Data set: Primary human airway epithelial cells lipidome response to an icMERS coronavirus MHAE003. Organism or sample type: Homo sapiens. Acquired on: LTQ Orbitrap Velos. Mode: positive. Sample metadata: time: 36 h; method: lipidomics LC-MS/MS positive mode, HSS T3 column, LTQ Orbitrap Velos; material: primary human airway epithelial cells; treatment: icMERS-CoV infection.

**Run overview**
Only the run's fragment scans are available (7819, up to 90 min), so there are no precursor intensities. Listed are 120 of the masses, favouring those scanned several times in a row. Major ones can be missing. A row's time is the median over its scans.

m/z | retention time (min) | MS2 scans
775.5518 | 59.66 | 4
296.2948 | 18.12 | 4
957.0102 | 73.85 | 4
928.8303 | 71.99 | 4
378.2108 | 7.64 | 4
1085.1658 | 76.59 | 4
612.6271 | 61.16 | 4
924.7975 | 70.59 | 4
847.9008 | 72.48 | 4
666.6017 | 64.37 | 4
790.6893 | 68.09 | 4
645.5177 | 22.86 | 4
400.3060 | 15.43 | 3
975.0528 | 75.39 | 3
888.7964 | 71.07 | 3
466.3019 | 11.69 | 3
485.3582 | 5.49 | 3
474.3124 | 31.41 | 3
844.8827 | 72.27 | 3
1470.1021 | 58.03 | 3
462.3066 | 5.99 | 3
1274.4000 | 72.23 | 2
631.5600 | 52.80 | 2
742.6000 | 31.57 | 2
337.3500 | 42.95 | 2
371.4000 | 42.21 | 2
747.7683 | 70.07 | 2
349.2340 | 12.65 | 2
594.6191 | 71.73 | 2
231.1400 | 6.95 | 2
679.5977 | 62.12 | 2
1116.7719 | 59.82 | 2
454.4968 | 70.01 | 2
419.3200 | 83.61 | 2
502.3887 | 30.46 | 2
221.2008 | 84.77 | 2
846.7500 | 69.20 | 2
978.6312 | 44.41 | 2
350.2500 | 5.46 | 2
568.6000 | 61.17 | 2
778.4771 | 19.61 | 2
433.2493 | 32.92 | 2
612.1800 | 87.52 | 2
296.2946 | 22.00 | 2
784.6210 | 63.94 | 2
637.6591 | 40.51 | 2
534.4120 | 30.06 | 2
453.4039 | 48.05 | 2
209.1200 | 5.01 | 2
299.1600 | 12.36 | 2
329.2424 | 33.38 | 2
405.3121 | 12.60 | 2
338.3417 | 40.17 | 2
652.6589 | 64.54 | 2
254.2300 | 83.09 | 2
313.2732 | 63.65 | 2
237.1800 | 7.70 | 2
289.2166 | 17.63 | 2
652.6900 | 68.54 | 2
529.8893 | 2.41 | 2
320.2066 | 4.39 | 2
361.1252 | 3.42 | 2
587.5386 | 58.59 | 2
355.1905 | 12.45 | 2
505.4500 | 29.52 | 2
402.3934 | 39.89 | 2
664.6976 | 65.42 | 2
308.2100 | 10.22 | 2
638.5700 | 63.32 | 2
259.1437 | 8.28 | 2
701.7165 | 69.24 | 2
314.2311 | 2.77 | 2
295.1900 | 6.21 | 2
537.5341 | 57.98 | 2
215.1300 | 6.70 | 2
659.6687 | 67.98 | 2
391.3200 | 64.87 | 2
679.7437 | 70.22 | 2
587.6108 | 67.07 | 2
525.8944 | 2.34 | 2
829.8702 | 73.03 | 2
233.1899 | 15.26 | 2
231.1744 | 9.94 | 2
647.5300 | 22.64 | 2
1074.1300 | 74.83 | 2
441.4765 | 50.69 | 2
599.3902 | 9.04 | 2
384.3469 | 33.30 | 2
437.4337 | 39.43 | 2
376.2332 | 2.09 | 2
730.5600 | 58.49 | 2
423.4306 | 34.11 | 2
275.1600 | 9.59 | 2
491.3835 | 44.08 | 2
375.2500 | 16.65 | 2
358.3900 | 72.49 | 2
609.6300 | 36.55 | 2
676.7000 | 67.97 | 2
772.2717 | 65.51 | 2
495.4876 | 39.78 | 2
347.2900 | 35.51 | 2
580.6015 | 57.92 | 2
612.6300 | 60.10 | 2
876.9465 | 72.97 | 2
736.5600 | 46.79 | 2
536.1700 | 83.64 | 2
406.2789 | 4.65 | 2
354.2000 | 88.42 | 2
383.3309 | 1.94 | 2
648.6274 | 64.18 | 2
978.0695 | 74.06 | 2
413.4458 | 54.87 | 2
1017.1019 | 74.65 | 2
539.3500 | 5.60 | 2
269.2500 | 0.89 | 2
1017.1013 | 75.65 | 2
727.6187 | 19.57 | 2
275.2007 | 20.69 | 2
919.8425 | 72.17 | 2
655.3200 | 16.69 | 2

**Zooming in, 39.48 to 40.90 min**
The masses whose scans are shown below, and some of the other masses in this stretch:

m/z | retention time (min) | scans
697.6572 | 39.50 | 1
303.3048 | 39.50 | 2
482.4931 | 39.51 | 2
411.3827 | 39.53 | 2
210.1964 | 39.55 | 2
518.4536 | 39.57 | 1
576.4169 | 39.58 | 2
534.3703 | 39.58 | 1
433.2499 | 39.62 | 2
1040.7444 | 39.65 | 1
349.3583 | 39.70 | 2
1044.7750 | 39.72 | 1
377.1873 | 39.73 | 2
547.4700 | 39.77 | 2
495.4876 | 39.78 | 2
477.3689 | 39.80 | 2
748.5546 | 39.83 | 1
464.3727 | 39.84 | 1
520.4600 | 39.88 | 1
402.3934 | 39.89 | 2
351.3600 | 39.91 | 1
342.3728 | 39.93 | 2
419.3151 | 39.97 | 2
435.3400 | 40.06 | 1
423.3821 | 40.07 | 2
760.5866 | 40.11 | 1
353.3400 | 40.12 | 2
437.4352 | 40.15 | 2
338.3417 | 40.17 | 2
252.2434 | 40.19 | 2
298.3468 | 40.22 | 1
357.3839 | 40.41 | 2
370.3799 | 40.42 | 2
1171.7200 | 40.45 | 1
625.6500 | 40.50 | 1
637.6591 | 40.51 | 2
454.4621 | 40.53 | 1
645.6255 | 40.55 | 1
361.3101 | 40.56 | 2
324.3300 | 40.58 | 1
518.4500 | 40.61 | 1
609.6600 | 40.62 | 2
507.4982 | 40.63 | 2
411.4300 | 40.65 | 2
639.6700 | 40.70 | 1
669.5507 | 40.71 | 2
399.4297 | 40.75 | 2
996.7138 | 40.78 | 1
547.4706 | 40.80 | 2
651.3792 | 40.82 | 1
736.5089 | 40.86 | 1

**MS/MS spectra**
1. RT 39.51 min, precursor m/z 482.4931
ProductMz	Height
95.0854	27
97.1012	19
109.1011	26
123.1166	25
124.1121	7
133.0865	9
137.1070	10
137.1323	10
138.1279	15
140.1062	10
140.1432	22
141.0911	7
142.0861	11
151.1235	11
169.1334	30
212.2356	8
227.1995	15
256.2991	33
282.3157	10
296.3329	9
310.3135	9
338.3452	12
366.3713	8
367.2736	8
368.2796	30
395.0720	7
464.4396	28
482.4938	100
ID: By mass alone: 151.1235 C9H15N2+, 140.1432 C9H18N+, 138.1279 C9H16N+, 137.1323 C10H17+, 137.1070 C8H13N2+, 133.0865 C6H13O3+, 124.1121 C8H14N+, 123.1166 C9H15+, 109.1011 C8H13+, 97.1012 C7H13+, 95.0854 C7H11+.

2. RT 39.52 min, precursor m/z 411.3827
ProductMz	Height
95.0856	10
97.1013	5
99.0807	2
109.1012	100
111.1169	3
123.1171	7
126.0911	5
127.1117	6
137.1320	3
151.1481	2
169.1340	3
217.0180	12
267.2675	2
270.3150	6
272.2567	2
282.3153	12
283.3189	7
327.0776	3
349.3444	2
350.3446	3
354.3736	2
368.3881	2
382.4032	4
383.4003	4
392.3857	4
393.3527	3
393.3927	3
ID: C26H51O3+; most likely C26H50O3 as [M+H]+. No structure assigned. (p = 0.79).
Fragment ions: 95.0856 C7H11+; 97.1013 C7H13+; 109.1012 C8H13+; 123.1171 C9H15+; 127.1117 C8H15O+

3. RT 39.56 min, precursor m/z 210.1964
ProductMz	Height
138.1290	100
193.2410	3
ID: Ion formula C12H24N3+; adduct and structure open. This scan alone may not settle the call.

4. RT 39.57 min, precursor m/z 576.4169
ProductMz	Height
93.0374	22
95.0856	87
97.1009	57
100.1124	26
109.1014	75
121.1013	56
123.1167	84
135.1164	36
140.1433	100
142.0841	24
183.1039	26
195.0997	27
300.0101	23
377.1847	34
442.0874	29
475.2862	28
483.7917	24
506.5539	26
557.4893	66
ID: By mass alone: 140.1433 C9H18N+, 135.1164 C10H15+, 123.1167 C9H15+, 121.1013 C9H13+, 109.1014 C8H13+, 100.1124 C6H14N+, 97.1009 C7H13+, 95.0856 C7H11+.

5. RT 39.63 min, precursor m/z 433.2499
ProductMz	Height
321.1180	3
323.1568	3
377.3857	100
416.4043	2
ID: Best ion formula, uncertain: C25H38O4P+. This scan alone may not settle the call. Much of the strong signal is not assigned to this ion.

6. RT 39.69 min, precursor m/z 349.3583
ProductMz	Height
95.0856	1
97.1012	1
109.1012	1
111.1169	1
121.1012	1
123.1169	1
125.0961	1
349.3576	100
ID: Best ion formula, uncertain: C23H45N2+. (p = 0.73).
Fragment ions: 95.0856 C7H11+; 97.1012 C7H13+; 109.1012 C8H13+; 111.1169 C8H15+; 121.1012 C9H13+; 123.1169 C9H15+; 349.3576 precursor

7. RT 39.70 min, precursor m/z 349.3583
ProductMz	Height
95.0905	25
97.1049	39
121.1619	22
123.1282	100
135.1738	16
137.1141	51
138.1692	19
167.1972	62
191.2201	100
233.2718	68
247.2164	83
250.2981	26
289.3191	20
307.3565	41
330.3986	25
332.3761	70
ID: Best ion formula, uncertain: C23H45N2+. This scan alone may not settle the call. Much of the strong signal is not assigned to this ion.

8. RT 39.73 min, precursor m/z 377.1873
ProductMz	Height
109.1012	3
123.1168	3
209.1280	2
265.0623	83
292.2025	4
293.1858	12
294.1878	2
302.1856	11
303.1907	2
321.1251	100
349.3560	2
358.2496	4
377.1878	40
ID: Best ion formula, uncertain: C21H30O4P+. (p = 0.65).
Ranked candidates for C21H29O4P [M+H]+: bis(4-tert-butylphenyl) methyl phosphate, COP(=O)(Oc1ccc(C(C)(C)C)cc1)Oc1ccc(C(C)(C)C)cc1 (0.12); bis(2-tert-butylphenyl) methyl phosphate, COP(=O)(Oc1ccccc1C(C)(C)C)Oc1ccccc1C(C)(C)C (0.04); something else (0.84)
Fragment ions: 265.0623 C13H14O4P+; 321.1251 C17H22O4P+; 377.1878 precursor

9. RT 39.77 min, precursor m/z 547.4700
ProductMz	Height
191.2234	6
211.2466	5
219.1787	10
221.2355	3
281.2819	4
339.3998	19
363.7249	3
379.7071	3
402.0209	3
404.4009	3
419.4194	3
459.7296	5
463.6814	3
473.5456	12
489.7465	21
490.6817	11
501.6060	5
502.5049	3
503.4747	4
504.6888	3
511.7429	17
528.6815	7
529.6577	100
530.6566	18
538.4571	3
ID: Ion formula C35H63O4+; adduct and structure open. This scan alone may not settle the call.

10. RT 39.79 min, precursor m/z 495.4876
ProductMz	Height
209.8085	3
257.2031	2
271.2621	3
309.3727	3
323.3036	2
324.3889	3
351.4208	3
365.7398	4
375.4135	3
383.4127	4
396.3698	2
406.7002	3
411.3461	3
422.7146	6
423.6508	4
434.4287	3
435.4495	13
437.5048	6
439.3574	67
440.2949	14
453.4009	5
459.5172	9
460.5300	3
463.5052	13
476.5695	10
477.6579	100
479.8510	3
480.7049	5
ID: Best ion formula, uncertain: C31H63N2O2+. This scan alone may not settle the call.

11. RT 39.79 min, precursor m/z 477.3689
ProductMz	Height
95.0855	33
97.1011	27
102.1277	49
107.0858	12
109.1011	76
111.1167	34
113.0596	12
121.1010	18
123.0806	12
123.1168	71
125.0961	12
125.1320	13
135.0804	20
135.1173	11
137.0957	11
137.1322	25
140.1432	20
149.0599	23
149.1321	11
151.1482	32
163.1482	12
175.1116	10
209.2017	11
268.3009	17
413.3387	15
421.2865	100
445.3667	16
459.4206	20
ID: By mass alone: 163.1482 C12H19+, 151.1482 C11H19+, 149.1321 C11H17+, 140.1432 C9H18N+, 137.1322 C10H17+, 135.1173 C10H15+, 125.1320 C9H17+, 123.1168 C9H15+, 121.1010 C9H13+, 111.1167 C8H15+, 109.1011 C8H13+, 107.0858 C8H11+, 102.1277 C6H16N+, 97.1011 C7H13+, 95.0855 C7H11+.

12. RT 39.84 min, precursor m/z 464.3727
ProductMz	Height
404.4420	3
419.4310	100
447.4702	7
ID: Best ion formula, uncertain: C28H50NO4+. Much of the strong signal is not assigned to this ion.

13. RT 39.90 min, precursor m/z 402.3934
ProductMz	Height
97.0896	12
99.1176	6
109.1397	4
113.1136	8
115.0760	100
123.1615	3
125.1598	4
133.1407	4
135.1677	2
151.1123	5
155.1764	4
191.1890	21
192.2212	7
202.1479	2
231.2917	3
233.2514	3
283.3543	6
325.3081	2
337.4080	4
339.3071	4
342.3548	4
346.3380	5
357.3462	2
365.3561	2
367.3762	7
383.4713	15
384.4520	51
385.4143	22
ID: Best ion formula, uncertain: C24H52NO3+. (p = 0.62).
Fragment ions: 99.1176 C7H15+; 115.0760 C6H11O2+; 151.1123 C10H15O+

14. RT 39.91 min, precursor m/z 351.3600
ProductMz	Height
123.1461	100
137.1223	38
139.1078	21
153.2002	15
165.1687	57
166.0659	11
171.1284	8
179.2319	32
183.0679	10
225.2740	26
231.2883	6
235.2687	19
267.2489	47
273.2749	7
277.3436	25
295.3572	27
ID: Best ion formula, uncertain: C24H47O+. This scan alone may not settle the call. Much of the strong signal is not assigned to this ion.

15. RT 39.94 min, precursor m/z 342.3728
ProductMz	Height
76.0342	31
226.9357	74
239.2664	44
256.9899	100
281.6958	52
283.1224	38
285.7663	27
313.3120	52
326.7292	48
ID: Ion formula C22H48NO+; adduct and structure open. This scan alone may not settle the call. Much of the strong signal is not assigned to this ion.

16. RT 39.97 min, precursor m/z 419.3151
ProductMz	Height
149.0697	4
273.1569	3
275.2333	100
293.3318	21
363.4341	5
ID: Ion formula C26H43O4+; adduct and structure open. This scan alone may not settle the call. Much of the strong signal is not assigned to this ion.

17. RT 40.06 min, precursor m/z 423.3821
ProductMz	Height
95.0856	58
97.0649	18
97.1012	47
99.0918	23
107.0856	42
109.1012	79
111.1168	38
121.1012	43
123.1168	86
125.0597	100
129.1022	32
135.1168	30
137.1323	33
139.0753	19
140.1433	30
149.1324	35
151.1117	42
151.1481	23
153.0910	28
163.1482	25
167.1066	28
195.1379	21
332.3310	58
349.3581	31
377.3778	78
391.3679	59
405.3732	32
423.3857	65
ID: Mass differences fit H2O to 405.3732, CH2O2 to 377.3778. By mass alone: 163.1482 C12H19+, 151.1481 C11H19+, 149.1324 C11H17+, 140.1433 C9H18N+, 137.1323 C10H17+, 135.1168 C10H15+, 123.1168 C9H15+, 121.1012 C9H13+, 111.1168 C8H15+, 109.1012 C8H13+, 107.0856 C8H11+, 99.0918 C5H11N2+, 97.1012 C7H13+, 95.0856 C7H11+.

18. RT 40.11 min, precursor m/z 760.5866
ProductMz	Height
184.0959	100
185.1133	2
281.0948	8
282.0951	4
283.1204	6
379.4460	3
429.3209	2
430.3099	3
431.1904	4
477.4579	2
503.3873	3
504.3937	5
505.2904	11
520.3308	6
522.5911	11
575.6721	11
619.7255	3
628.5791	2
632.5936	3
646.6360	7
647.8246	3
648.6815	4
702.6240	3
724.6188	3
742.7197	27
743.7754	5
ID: Best ion formula, uncertain: C42H83NO8P+. This scan alone may not settle the call. (p = 0.78).
Fragment ions: 184.0959 C9H14NO3+; 505.2904 C25H46O8P+

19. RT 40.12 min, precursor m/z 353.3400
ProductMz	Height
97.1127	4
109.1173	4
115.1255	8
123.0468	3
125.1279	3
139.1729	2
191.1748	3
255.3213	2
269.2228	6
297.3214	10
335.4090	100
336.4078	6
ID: Ion formula C23H45O2+; adduct and structure open. This scan alone may not settle the call. Much of the strong signal is not assigned to this ion.

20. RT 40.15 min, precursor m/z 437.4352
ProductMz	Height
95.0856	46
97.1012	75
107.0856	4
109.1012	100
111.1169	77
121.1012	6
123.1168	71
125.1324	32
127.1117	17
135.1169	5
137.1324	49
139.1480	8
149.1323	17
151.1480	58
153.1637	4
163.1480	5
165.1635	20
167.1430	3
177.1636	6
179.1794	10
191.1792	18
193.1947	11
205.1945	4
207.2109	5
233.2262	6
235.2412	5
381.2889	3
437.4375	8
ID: C29H57O2+; most likely C29H56O2 as [M+H]+. No structure assigned. (p = 0.86).
Fragment ions: 95.0856 C7H11+; 97.1012 C7H13+; 109.1012 C8H13+; 111.1169 C8H15+; 121.1012 C9H13+; 123.1168 C9H15+; 125.1324 C9H17+; 127.1117 C8H15O+; 135.1169 C10H15+; 137.1324 C10H17+; 139.1480 C10H19+; 149.1323 C11H17+; 151.1480 C11H19+; 163.1480 C12H19+; 165.1635 C12H21+; 177.1636 C13H21+; 179.1794 C13H23+; 191.1792 C14H23+; 193.1947 C14H25+; 207.2109 C15H27+; 233.2262 C17H29+; 235.2412 C17H31+; 437.4375 precursor

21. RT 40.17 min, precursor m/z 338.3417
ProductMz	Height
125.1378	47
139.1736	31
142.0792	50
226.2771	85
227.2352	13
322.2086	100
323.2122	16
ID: Ion formula C22H44NO+; adduct and structure open. This scan alone may not settle the call. Much of the strong signal is not assigned to this ion.

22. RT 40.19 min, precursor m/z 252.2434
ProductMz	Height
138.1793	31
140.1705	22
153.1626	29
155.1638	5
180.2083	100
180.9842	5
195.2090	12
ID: Ion formula C15H30N3+; adduct and structure open. This scan alone may not settle the call. Much of the strong signal is not assigned to this ion.

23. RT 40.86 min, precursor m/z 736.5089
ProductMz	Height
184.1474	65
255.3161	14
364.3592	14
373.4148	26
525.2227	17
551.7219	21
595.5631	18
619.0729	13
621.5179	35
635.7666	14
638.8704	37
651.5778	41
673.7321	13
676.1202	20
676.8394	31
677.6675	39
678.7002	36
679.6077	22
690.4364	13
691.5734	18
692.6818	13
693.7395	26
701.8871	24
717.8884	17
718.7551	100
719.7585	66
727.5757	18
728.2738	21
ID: Best ion formula, uncertain: C38H75NO10P+. Much of the strong signal is not assigned to this ion.

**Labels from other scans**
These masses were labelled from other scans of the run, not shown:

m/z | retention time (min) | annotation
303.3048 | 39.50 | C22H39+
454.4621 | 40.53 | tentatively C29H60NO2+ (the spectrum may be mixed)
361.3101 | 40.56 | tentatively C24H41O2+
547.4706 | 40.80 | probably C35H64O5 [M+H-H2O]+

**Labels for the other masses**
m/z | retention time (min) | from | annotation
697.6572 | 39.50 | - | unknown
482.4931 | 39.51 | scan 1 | unknown
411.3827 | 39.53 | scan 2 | probably C26H50O3 [M+H]+
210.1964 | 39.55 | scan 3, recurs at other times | probably C12H24N3+ (perhaps background, or a peak's tail)
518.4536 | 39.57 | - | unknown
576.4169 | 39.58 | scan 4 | unknown
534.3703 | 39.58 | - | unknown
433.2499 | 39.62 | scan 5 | tentatively C25H38O4P+ (the spectrum may be mixed)
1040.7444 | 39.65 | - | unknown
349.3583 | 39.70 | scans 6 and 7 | tentatively C23H45N2+
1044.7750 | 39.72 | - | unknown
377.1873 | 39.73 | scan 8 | tentatively C21H30O4P+
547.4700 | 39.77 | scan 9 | probably C35H63O4+
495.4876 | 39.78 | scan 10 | tentatively C31H63N2O2+
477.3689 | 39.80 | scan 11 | unknown
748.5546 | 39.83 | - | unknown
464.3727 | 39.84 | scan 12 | tentatively C28H50NO4+ (the spectrum may be mixed)
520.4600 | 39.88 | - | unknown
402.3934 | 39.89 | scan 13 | tentatively C24H52NO3+
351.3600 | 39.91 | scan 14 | tentatively C24H47O+ (the spectrum may be mixed)
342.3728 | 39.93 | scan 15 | probably C22H48NO+ (the spectrum may be mixed)
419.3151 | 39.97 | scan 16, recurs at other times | probably C26H43O4+ (the spectrum may be mixed) (perhaps background, or a peak's tail)
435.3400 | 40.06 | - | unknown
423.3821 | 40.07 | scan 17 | unknown
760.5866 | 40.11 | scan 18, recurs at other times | tentatively C42H83NO8P+ (perhaps background, or a peak's tail)
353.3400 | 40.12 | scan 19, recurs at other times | probably C23H45O2+ (the spectrum may be mixed) (perhaps background, or a peak's tail)
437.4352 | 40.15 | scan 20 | probably C29H56O2 [M+H]+
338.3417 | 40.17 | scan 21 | probably C22H44NO+ (the spectrum may be mixed)
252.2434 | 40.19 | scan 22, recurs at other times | probably C15H30N3+ (the spectrum may be mixed) (perhaps background, or a peak's tail)
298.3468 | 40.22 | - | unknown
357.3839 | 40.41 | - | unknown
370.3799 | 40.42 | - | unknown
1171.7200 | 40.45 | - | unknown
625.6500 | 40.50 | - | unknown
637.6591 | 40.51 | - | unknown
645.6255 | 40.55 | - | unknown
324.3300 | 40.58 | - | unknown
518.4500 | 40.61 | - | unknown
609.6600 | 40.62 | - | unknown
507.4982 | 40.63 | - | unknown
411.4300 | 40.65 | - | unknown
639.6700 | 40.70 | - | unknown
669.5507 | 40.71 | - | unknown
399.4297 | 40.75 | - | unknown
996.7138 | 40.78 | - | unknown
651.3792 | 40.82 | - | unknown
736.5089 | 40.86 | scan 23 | tentatively C38H75NO10P+ (the spectrum may be mixed)